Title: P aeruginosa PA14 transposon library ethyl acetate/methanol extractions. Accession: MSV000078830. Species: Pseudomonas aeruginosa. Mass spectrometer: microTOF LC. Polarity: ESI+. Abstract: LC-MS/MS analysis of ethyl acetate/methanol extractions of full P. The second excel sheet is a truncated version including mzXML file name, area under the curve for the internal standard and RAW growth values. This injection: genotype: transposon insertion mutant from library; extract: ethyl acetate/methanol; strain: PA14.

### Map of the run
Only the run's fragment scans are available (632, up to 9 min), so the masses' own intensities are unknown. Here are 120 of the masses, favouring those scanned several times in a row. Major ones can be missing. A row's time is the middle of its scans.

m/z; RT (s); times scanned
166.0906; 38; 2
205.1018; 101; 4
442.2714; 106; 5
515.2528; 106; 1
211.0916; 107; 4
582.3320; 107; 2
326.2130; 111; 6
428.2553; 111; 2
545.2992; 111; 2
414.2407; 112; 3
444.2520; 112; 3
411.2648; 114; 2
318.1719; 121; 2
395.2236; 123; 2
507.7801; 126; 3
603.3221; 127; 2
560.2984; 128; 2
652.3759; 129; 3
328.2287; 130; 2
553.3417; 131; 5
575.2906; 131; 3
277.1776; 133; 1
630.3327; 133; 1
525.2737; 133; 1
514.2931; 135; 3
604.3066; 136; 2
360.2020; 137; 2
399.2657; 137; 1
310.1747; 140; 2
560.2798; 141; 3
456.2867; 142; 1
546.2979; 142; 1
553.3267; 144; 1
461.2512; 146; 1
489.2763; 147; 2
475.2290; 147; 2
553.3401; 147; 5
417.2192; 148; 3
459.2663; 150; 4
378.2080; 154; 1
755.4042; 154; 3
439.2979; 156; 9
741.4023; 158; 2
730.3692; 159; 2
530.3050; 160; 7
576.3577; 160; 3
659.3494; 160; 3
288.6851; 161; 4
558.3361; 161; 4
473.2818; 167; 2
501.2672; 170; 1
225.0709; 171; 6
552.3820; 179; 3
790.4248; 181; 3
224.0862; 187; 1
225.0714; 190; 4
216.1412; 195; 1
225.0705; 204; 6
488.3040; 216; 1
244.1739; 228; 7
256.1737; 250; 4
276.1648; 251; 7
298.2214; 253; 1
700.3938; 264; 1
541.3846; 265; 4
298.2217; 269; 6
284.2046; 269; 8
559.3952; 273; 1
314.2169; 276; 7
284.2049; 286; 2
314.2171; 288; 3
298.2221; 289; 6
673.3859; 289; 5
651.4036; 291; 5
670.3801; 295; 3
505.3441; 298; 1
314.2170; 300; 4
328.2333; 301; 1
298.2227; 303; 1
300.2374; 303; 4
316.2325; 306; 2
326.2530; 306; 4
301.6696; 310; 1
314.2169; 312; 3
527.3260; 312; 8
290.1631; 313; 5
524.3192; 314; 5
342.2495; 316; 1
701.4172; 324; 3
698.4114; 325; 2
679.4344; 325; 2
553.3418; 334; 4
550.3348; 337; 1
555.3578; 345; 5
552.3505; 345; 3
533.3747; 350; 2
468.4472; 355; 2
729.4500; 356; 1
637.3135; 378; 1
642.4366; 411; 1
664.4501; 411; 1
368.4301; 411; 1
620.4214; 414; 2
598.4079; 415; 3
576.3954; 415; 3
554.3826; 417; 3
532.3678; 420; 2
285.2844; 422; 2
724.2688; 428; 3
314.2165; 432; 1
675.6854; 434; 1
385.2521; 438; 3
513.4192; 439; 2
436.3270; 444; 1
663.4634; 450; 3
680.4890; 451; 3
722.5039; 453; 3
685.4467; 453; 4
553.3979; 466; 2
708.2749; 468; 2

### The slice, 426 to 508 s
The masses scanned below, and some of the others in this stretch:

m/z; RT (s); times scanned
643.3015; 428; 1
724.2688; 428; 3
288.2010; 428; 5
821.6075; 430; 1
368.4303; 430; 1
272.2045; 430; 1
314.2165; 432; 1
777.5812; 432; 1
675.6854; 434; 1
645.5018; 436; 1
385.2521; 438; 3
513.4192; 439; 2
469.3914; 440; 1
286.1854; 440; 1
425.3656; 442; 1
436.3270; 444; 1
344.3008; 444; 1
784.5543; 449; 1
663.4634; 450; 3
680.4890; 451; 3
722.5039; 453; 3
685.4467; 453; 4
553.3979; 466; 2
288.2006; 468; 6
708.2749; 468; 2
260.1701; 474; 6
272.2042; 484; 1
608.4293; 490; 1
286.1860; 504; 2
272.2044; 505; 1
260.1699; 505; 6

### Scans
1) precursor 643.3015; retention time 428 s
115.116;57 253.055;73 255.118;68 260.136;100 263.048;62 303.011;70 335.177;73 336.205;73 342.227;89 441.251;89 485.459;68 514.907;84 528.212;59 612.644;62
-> Likely formula C33H50O7P2 ([M+Na]+, ion C33H50NaO7P2+). This ion alone may not settle the call.

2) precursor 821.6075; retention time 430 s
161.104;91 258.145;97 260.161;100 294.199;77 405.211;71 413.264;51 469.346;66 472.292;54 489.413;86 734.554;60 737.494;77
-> Tentatively the lipid PA 45:4;O (C48H87O9P, [M+H-H2O]+). A better scan would help confirm this.
Peak assignments:
  m/z 469.346 C27H50O4P+
  m/z 405.211 C26H29O4+

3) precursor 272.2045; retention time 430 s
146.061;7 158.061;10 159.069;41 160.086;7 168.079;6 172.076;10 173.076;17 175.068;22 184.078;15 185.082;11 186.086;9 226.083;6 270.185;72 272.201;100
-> Ion formula probably C18H26NO+. A better scan would help confirm this.

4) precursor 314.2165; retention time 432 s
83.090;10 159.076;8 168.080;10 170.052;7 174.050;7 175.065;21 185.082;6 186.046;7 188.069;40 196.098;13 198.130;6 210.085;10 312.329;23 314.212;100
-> Reads as metal adduct ion. A better scan would help confirm this.

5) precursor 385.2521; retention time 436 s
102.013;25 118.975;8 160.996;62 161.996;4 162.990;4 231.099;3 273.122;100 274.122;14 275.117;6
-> Likely formula C19H36N4S2 ([M+H]+, ion C19H37N4S2+).
Peak assignments:
  m/z 273.122 C11H21N4S2+
  m/z 118.975 C2H3N2S2+
Chance of each structure for C19H36N4S2 [M+H]+:
  6-(dioctylamino)-1H-1,3,5-triazine-2,4-dithione, CCCCCCCCN(CCCCCCCC)c1nc(=S)[nH]c(=S)[nH]1 (0.10)
  6-[bis(2-ethylhexyl)amino]-1H-1,3,5-triazine-2,4-dithione, CCCCC(CC)CN(CC(CC)CCCC)c1nc(=S)[nH]c(=S)[nH]1 (0.06)
  none of these (0.84)

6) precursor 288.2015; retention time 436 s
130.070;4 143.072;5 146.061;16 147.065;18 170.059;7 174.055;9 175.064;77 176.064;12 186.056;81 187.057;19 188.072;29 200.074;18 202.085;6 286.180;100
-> Likely calcium adduct ion: CaC17H30N+.

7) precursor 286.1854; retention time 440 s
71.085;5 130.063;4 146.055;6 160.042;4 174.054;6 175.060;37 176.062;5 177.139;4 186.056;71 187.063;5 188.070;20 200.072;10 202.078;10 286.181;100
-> Likely calcium adduct ion: CaC15H29NNa+.

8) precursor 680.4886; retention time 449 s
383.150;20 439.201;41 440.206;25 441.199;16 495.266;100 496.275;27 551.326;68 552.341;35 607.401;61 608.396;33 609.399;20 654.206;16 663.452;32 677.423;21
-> Ion formula probably C42H67NO4P+. Likely class: Organic phosphoric acids and derivatives. A better scan would help confirm this.
Peak assignments:
  m/z 663.452 C42H64O4P+ (loss of NH3)
  m/z 551.326 C34H48O4P+
  m/z 495.266 C30H40O4P+
  m/z 439.201 C26H32O4P+

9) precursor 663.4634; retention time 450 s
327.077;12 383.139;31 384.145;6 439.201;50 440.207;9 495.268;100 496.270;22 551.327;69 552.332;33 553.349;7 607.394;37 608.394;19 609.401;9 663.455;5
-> [M+H]+ of C42H63O4P, probably Tris(2,4-di-tert-butylphenyl)phosphate, CC(C)(C)c1ccc(OP(=O)(Oc2ccc(C(C)(C)C)cc2C(C)(C)C)Oc2ccc(C(C)(C)C)cc2C(C)(C)C)c(C(C)(C)C)c1. Likely class: Organic phosphoric acids and derivatives.
Peak assignments:
  m/z 663.455 C42H64O4P+ precursor
  m/z 607.394 C38H56O4P+ (loss of C4H8)
  m/z 553.349 C34H50O4P+
  m/z 551.327 C34H48O4P+
  m/z 495.268 C30H40O4P+
  m/z 439.201 C26H32O4P+
  m/z 383.139 C22H24O4P+
Chance of each structure for C42H63O4P [M+H]+:
  Tris(2,4-di-tert-butylphenyl)phosphate, CC(C)(C)c1ccc(OP(=O)(Oc2ccc(C(C)(C)C)cc2C(C)(C)C)Oc2ccc(C(C)(C)C)cc2C(C)(C)C)c(C(C)(C)C)c1 (0.83)
  none of these (0.17)

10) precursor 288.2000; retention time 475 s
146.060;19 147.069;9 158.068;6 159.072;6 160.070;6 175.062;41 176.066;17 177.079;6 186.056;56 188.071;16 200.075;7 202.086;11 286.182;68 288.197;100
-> Likely calcium adduct ion: CaC17H30N+.

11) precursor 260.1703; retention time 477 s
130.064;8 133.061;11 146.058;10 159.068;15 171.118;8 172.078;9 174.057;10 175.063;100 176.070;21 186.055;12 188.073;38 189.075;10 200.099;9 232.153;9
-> Likely calcium adduct ion: CaC15H26N+. A better scan would help confirm this.

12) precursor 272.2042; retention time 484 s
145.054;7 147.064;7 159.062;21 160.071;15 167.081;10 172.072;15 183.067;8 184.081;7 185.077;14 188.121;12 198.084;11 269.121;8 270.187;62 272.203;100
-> Ion formula probably C18H26NO+. A better scan would help confirm this.

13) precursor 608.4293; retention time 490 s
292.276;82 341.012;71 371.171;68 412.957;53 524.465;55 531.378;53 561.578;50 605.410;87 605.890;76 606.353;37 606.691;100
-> Ion formula probably C33H63KNO6+. This ion alone may not settle the call.

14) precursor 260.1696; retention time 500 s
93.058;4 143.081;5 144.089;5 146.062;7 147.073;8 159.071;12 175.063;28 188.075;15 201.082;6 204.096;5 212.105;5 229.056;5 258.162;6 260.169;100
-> Likely calcium adduct ion: CaC15H26N+. A better scan would help confirm this.

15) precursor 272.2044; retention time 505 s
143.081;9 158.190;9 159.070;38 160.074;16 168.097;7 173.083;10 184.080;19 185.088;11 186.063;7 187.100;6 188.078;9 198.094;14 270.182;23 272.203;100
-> Ion formula probably C18H26NO+. A better scan would help confirm this.

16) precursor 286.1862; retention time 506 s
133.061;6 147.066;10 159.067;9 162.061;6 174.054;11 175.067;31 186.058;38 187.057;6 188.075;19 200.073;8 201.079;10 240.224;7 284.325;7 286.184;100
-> Likely calcium adduct ion: CaC17H28N+. A better scan would help confirm this.

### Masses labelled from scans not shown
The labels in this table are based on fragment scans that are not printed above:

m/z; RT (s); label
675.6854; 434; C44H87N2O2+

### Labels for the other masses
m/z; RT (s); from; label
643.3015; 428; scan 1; probably C33H50O7P2 [M+Na]+
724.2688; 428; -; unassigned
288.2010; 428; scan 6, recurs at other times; probably a calcium adduct ion (perhaps background, or a peak's tail)
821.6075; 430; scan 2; tentatively PA 45:4;O, C48H87O9P [M+H-H2O]+
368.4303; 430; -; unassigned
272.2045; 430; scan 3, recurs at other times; tentatively C18H26NO+ (perhaps background, or a peak's tail)
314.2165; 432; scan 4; probably a metal adduct ion
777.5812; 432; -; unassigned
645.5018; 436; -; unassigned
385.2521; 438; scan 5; probably C19H36N4S2 [M+H]+
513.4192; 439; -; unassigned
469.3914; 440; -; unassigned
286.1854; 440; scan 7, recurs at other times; probably a calcium adduct ion (perhaps background, or a peak's tail)
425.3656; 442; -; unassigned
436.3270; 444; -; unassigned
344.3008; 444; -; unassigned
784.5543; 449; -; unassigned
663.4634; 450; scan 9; likely Tris(2,4-di-tert-butylphenyl)phosphate, C42H63O4P [M+H]+, usually a lab contaminant
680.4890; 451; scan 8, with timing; probably [M+NH4]+ of the molecule that gives 663.4634 (likely Tris(2,4-di-tert-butylphenyl)phosphate), usually a lab contaminant
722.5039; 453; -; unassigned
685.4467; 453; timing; probably [M+Na]+ of the molecule that gives 663.4634 (likely Tris(2,4-di-tert-butylphenyl)phosphate), usually a lab contaminant
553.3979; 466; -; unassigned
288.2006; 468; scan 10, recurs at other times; probably a calcium adduct ion (perhaps background, or a peak's tail)
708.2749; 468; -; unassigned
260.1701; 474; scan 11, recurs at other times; probably a calcium adduct ion (perhaps background, or a peak's tail)
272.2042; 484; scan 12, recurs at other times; tentatively C18H26NO+ (perhaps background, or a peak's tail)
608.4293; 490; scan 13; tentatively C33H63KNO6+
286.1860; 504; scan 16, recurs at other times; probably a calcium adduct ion (perhaps background, or a peak's tail)
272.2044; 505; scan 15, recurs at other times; tentatively C18H26NO+ (perhaps background, or a peak's tail)
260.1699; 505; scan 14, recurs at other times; probably a calcium adduct ion (perhaps background, or a peak's tail)

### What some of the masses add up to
- At 450 s, 3 masses probably come from one molecule, likely Tris(2,4-di-tert-butylphenyl)phosphate (C42H63O4P), usually a lab contaminant: 663.4634 [M+H]+, 685.4467 [M+Na]+ and 680.4890 [M+NH4]+.